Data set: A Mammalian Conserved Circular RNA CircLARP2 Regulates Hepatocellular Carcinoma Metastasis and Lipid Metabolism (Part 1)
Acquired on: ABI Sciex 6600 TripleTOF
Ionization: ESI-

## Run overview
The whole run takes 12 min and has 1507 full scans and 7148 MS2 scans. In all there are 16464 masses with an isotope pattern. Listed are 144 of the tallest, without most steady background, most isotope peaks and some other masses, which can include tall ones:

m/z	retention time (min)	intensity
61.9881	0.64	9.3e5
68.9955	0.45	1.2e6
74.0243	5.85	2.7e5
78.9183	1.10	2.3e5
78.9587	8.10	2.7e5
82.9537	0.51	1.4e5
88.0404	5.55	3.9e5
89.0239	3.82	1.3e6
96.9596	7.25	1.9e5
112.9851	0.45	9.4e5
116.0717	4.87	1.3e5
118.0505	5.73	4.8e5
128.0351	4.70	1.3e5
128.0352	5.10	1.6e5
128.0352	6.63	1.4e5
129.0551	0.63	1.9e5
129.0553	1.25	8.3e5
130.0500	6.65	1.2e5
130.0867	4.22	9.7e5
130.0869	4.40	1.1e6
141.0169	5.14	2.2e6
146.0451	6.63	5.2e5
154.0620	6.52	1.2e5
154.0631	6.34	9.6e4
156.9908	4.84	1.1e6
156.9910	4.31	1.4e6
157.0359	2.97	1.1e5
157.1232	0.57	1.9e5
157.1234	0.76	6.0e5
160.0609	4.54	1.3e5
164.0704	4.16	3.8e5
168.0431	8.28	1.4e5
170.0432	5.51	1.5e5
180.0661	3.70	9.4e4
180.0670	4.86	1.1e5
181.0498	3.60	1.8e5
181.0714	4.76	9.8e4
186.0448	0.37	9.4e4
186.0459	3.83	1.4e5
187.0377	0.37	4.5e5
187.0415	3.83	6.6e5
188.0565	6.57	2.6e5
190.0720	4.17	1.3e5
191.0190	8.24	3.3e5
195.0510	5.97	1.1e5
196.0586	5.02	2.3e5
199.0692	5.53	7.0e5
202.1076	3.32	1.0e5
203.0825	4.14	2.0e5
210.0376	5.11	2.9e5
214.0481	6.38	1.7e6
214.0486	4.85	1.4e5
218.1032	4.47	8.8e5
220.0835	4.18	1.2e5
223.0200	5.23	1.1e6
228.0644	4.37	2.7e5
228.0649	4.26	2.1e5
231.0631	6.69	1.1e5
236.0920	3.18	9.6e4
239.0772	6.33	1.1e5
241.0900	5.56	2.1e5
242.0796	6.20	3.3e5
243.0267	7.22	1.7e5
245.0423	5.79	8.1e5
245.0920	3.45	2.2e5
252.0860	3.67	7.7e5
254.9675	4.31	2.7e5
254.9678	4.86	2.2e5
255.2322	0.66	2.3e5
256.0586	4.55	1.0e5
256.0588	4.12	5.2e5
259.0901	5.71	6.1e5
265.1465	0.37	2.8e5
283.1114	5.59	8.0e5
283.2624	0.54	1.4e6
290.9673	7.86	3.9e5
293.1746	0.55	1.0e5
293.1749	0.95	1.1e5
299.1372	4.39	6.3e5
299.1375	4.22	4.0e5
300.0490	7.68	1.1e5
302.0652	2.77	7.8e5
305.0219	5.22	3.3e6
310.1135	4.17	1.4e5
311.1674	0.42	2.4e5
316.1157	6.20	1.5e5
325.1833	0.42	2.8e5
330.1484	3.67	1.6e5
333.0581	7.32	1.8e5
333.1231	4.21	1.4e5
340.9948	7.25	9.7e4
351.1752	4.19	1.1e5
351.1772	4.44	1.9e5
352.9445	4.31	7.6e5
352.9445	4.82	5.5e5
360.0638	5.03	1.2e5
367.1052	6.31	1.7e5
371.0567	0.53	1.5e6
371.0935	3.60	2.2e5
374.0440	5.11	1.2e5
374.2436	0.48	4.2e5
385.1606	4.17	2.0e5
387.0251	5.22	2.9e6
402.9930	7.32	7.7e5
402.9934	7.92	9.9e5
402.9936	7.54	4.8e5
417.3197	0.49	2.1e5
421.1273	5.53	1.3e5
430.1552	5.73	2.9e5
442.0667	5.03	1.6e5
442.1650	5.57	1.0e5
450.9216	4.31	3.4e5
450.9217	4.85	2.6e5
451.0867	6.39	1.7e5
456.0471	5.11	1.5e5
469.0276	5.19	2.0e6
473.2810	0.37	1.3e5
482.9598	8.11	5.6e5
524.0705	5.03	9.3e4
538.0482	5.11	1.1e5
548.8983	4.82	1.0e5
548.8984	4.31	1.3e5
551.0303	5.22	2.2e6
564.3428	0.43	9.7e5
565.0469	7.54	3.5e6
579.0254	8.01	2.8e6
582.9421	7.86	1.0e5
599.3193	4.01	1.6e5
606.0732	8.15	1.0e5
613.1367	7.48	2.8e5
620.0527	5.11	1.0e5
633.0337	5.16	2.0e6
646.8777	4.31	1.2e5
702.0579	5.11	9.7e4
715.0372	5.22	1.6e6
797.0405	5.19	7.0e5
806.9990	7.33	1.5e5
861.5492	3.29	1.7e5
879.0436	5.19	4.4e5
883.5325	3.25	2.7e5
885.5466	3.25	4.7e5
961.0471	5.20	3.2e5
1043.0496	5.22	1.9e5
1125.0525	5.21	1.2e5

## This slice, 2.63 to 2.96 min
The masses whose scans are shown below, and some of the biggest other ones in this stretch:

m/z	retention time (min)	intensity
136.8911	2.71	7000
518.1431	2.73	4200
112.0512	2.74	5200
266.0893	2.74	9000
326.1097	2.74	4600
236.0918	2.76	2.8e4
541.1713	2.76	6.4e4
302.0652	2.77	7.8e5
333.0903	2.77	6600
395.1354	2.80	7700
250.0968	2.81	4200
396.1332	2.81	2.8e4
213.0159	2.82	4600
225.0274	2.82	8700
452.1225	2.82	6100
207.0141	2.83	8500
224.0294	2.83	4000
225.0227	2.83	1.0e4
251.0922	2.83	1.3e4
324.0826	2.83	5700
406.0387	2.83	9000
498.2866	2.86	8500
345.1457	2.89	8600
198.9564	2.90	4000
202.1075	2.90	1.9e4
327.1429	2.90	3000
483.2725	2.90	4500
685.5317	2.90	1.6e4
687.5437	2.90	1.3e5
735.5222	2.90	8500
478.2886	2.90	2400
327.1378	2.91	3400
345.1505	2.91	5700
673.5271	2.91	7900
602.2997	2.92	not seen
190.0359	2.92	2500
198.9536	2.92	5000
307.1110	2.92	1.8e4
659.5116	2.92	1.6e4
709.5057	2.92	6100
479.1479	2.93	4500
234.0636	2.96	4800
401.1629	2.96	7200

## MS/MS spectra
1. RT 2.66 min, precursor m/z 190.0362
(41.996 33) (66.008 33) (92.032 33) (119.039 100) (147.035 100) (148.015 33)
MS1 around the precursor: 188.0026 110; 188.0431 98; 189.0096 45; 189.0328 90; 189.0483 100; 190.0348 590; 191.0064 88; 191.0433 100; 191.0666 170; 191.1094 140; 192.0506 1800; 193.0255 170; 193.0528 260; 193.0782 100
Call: Best ion formula, uncertain: C7H4N5O2-. The call may need more than this one scan. Some main peaks are unassigned, so the spectrum may be mixed.

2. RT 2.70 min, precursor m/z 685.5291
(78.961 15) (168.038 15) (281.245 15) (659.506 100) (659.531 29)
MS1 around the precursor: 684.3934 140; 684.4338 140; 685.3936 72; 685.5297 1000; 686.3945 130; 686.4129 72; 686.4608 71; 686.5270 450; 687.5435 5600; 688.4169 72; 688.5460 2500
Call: Best ion formula, uncertain: C38H74N2O6P-. A better scan would help confirm this. Confidence 0.72.
Annotated peaks: 659.506 C36H72N2O6P- (C2H2 lost)

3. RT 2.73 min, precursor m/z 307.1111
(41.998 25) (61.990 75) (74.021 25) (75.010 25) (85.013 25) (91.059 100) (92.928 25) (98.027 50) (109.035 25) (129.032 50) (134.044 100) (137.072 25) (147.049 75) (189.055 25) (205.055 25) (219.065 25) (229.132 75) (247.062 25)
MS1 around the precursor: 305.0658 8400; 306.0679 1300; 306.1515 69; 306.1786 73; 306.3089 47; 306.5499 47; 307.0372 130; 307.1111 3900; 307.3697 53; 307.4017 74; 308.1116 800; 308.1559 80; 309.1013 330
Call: Ion formula C15H19N2O3S-; adduct and structure open. A better scan would help confirm this. Confidence 0.92.
Annotated peaks: 189.055 C11H9O3- | 147.049 C6H11O2S- | 137.072 C7H9N2O- | 91.059 C4H11S- | 85.013 C4H5S- | 75.010 C2H3O3- | 41.998 CNO-

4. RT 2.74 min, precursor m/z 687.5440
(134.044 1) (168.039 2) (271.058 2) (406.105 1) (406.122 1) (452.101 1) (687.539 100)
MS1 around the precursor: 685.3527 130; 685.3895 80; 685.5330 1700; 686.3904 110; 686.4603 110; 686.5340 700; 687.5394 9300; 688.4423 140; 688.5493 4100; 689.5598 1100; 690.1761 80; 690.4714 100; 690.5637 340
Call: Best ion formula, uncertain: C38H76N2O6P-.

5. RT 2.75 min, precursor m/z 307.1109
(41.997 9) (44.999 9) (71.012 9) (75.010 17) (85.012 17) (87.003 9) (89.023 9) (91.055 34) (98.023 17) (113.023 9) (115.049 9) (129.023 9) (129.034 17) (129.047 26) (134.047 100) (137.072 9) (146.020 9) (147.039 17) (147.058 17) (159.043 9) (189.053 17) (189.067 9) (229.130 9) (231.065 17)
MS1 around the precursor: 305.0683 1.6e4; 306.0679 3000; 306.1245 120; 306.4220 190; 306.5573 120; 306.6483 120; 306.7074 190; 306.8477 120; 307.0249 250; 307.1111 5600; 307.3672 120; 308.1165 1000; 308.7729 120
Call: Tentatively benzylpenilloic acid, CC1(C)SC(CNC(=O)Cc2ccccc2)NC1C(=O)O (C15H20N2O3S, [M-H]-). A better scan would help confirm this. Confidence 0.68.
Annotated peaks: 189.067 C10H9N2O2- | 147.058 C8H7N2O- | 137.072 C7H9N2O- | 129.047 C8H5N2- | 129.034 C9H5O- | 113.023 C5H5O3- | 91.055 C7H7- | 89.023 C3H5O3- | 87.003 C2H3N2S- | 85.012 C4H5S- | 75.010 C2H3O3- | 44.999 CHO2- | 41.997 CNO-
Possible structures for C15H20N2O3S [M-H]- (probability): benzylpenilloic acid, CC1(C)SC(CNC(=O)Cc2ccccc2)NC1C(=O)O: 0.68 | something else: 0.32

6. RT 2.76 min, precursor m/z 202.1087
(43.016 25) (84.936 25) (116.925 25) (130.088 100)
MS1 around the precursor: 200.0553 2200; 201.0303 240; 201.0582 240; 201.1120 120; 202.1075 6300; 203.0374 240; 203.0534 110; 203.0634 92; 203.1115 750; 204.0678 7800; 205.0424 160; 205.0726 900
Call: Best ion formula, uncertain: C9H16NO4-. Confidence 0.83.
Annotated peaks: 130.088 C6H12NO2- (C3H4O2 lost)

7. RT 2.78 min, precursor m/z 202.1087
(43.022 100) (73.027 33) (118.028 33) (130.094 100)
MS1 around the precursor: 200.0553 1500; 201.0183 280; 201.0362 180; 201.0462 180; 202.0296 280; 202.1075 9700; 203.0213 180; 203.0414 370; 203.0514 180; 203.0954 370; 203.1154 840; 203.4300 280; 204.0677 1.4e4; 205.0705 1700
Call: Ion formula C9H16NO4-; adduct and structure open. A better scan would help confirm this. Some main peaks are unassigned, so the spectrum may be mixed.

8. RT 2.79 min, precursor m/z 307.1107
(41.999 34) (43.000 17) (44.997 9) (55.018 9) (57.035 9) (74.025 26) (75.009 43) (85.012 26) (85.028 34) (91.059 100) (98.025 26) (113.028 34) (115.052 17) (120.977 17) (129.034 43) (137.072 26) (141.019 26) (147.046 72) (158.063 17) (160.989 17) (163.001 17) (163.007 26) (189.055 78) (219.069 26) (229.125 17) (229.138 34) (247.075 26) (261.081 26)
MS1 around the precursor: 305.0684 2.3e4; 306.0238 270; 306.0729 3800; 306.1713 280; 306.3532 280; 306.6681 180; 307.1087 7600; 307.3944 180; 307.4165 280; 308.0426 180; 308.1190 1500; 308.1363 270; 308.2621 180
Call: Tentatively benzylpenilloic acid, CC1(C)SC(CNC(=O)Cc2ccccc2)NC1C(=O)O (C15H20N2O3S, [M-H]-). A better scan would help confirm this. Confidence 0.63.
Annotated peaks: 229.125 C15H17O2- (H2N2OS lost) | 189.055 C11H9O3- | 158.063 C7H12NOS- | 147.046 C9H7O2- | 137.072 C7H9N2O- | 129.034 C9H5O- | 115.052 C4H7N2O2- | 98.025 C4H4NO2- | 91.059 C4H11S- | 85.028 C4H5O2- | 85.012 C4H5S- | 75.009 C2H3O3- | 74.025 C2H4NO2- | 57.035 C3H5O- | 55.018 C3H3O- | 44.997 CHO2- | 41.999 CNO-
Possible structures for C15H20N2O3S [M-H]- (probability): benzylpenilloic acid, CC1(C)SC(CNC(=O)Cc2ccccc2)NC1C(=O)O: 0.63 | something else: 0.37

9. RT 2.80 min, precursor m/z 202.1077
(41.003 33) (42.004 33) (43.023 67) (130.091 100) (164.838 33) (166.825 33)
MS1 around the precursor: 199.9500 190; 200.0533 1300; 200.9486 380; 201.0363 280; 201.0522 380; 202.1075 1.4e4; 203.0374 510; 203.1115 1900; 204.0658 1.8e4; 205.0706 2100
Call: Best ion formula, uncertain: C9H16NO4-. A better scan would help confirm this. Some main peaks are unassigned, so the spectrum may be mixed.

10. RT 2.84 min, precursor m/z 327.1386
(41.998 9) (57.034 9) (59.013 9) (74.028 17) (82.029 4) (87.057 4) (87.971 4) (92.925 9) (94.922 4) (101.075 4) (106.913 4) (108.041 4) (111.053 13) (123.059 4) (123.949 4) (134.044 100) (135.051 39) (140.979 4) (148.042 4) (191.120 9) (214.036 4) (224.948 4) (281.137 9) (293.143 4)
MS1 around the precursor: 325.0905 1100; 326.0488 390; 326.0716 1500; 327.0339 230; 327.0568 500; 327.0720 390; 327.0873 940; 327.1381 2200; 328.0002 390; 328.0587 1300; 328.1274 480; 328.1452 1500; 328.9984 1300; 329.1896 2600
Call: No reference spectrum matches. No formula scored well. By mass alone: 59.013 C2H3O2-, 57.034 C3H5O-.

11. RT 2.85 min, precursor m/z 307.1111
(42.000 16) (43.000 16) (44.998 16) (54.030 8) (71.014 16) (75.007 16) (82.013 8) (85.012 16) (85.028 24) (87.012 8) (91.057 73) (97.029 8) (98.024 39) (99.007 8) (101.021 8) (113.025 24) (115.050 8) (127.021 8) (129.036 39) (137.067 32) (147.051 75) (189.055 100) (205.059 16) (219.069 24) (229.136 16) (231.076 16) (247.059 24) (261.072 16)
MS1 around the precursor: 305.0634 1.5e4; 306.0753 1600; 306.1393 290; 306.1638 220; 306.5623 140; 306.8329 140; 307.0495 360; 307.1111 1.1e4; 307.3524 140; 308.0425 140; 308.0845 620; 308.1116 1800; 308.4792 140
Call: Tentatively benzylpenilloic acid, CC1(C)SC(CNC(=O)Cc2ccccc2)NC1C(=O)O (C15H20N2O3S, [M-H]-). A better scan would help confirm this. Confidence 0.67.
Annotated peaks: 261.072 C13H13N2O2S- (C2H6O lost) | 231.076 C12H11N2O3- (C3H8S lost) | 229.136 C14H17N2O- (CH2O2S lost) | 189.055 C11H9O3- | 129.036 C9H5O- | 127.021 C6H7OS- | 115.050 C4H7N2O2- | 113.025 C5H5O3- | 99.007 C4H3O3- | 98.024 C4H4NO2- | 97.029 C5H5O2- | 91.057 C4H11S- | 85.028 C4H5O2- | 85.012 C4H5S- | 75.007 C2H3O3- | 71.014 C3H3O2- | 44.998 CHO2- | 42.000 CNO-
Possible structures for C15H20N2O3S [M-H]- (probability): benzylpenilloic acid, CC1(C)SC(CNC(=O)Cc2ccccc2)NC1C(=O)O: 0.67 | something else: 0.33

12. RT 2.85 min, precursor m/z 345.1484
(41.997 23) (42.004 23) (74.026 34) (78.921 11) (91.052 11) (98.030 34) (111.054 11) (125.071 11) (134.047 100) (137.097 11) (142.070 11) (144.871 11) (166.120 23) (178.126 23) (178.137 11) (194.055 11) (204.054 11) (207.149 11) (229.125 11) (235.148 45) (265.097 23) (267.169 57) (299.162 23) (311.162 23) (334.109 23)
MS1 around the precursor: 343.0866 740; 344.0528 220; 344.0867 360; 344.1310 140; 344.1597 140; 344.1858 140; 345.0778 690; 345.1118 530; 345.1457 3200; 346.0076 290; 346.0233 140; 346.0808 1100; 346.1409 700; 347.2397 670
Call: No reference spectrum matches. No formula scored well. Losses from the precursor: H2S to 311.162, C8H13NO5 to 142.070. By mass alone: 74.026 C2H4NO2-.

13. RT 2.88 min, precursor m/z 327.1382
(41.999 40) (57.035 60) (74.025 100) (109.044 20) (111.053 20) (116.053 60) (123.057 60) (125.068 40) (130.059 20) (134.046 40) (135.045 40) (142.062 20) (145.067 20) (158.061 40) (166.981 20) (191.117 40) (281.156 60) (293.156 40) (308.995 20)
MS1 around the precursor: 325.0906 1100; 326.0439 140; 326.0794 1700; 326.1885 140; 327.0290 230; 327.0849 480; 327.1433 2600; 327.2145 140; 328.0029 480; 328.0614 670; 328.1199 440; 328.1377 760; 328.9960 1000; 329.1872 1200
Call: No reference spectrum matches. No formula scored well. By mass alone: 74.025 C2H4NO2-, 57.035 C3H5O-.

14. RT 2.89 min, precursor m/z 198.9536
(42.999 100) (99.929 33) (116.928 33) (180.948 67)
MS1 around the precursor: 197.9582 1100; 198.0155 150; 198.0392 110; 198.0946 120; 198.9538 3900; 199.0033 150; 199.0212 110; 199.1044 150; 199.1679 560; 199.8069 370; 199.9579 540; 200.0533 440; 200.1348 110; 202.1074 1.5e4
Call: Likely inorganic or metal-containing ion. A better scan would help confirm this. Confidence 0.78.

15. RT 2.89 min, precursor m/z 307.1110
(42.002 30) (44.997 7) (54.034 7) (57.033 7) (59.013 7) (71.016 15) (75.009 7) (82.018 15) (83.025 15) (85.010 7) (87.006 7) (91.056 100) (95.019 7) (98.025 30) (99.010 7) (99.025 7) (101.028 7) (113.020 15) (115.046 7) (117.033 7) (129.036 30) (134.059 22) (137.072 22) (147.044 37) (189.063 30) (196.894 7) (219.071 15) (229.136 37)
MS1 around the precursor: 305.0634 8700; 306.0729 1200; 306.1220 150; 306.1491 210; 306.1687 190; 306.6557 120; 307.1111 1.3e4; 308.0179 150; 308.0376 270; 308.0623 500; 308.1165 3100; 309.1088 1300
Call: Tentatively benzylpenilloic acid, CC1(C)SC(CNC(=O)Cc2ccccc2)NC1C(=O)O (C15H20N2O3S, [M-H]-). A better scan would help confirm this. Confidence 0.68.
Annotated peaks: 229.136 C14H17N2O- (CH2O2S lost) | 147.044 C9H7O2- | 137.072 C7H9N2O- | 129.036 C9H5O- | 117.033 C8H5O- | 99.010 C4H3O3- | 98.025 C4H4NO2- | 95.019 C2H7O2S- | 91.056 C7H7- | 83.025 C3H3N2O- | 75.009 C2H3O3- | 71.016 C3H3O2- | 59.013 C2H3O2- | 57.033 C3H5O- | 54.034 C3H4N- | 44.997 CHO2-
Possible structures for C15H20N2O3S [M-H]- (probability): benzylpenilloic acid, CC1(C)SC(CNC(=O)Cc2ccccc2)NC1C(=O)O: 0.68 | something else: 0.32

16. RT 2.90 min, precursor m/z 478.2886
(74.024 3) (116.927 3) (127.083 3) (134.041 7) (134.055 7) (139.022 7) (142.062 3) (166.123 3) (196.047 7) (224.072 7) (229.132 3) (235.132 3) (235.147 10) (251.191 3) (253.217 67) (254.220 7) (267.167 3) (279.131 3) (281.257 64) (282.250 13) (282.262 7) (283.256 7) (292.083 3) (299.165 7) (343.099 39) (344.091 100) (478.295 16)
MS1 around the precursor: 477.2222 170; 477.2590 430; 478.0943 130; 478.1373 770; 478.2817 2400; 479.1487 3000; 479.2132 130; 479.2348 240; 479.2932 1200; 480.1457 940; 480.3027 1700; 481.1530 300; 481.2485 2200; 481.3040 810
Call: Best ion formula, uncertain: C23H45NO7P-. A better scan would help confirm this.

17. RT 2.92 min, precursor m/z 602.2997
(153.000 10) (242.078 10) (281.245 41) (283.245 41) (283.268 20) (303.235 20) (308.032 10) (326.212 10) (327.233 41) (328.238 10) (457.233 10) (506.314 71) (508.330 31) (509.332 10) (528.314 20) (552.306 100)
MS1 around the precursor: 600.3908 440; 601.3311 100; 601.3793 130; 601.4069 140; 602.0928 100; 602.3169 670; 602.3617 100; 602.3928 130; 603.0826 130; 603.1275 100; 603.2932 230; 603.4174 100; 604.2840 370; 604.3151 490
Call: A weak lead: LPC 22:6, C30H50NO7P, [M+Cl]-. A better scan would help confirm this. Confidence 0.60.
Annotated peaks: 303.235 C20H31O2- | 283.245 C21H31-

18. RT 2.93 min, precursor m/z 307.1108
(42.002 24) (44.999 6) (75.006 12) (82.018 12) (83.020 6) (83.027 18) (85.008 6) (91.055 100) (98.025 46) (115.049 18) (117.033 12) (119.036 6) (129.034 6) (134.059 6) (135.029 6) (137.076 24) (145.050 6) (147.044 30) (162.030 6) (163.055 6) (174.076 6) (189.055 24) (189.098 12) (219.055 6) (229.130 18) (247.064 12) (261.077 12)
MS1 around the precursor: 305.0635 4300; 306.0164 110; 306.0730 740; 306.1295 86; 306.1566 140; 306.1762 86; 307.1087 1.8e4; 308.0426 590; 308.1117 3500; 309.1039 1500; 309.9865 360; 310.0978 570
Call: Tentatively benzylpenilloic acid, CC1(C)SC(CNC(=O)Cc2ccccc2)NC1C(=O)O (C15H20N2O3S, [M-H]-). A better scan would help confirm this. Confidence 0.67.
Annotated peaks: 189.055 C11H9O3- | 147.044 C9H7O2- | 137.076 C4H13N2OS- | 135.029 C8H7S- | 129.034 C9H5O- | 117.033 C8H5O- | 98.025 C4H4NO2- | 91.055 C7H7- | 44.999 CHO2-
Possible structures for C15H20N2O3S [M-H]- (probability): benzylpenilloic acid, CC1(C)SC(CNC(=O)Cc2ccccc2)NC1C(=O)O: 0.67 | something else: 0.33

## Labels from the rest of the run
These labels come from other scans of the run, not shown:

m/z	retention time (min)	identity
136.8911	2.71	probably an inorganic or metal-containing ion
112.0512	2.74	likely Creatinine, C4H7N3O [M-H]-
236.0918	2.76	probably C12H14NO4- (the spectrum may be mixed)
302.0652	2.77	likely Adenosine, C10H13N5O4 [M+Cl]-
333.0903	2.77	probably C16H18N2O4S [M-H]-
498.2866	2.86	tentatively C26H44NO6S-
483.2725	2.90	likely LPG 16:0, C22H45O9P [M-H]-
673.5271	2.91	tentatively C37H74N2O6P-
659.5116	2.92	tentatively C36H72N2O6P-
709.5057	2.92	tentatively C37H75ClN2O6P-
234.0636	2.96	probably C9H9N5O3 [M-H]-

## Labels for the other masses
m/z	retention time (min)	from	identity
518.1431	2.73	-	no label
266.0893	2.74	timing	probably [M-H]- of the molecule that gives 302.0652 (likely Adenosine)
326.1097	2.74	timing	probably [M+CH3COO]- of the molecule that gives 302.0652 (likely Adenosine)
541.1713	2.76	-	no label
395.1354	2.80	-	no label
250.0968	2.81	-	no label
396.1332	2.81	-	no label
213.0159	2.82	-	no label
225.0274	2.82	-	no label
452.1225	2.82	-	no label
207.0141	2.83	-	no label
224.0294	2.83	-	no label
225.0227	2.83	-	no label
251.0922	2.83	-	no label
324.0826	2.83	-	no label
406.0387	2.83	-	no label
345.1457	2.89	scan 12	no label
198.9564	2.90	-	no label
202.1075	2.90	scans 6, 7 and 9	tentatively C9H16NO4-
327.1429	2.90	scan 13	no label
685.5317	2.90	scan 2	tentatively C38H74N2O6P-
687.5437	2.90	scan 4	tentatively C38H76N2O6P-
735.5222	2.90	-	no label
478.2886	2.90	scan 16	tentatively C23H45NO7P-
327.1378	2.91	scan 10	no label
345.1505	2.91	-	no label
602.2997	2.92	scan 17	tentatively LPC 22:6, C30H50NO7P [M+Cl]- (not in the survey scan, so doubtful)
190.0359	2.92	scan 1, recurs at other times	tentatively C7H4N5O2- (the spectrum may be mixed) (perhaps background, or a peak's tail)
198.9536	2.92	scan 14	probably an inorganic or metal-containing ion
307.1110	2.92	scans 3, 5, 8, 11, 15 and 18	tentatively benzylpenilloic acid, C15H20N2O3S [M-H]-
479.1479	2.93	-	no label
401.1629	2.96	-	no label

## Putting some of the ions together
- At 2.77 min, 3 masses probably come from one molecule, likely Adenosine (C10H13N5O4): 302.0652 [M+Cl]-, 266.0893 [M-H]- and 326.1097 [M+CH3COO]-.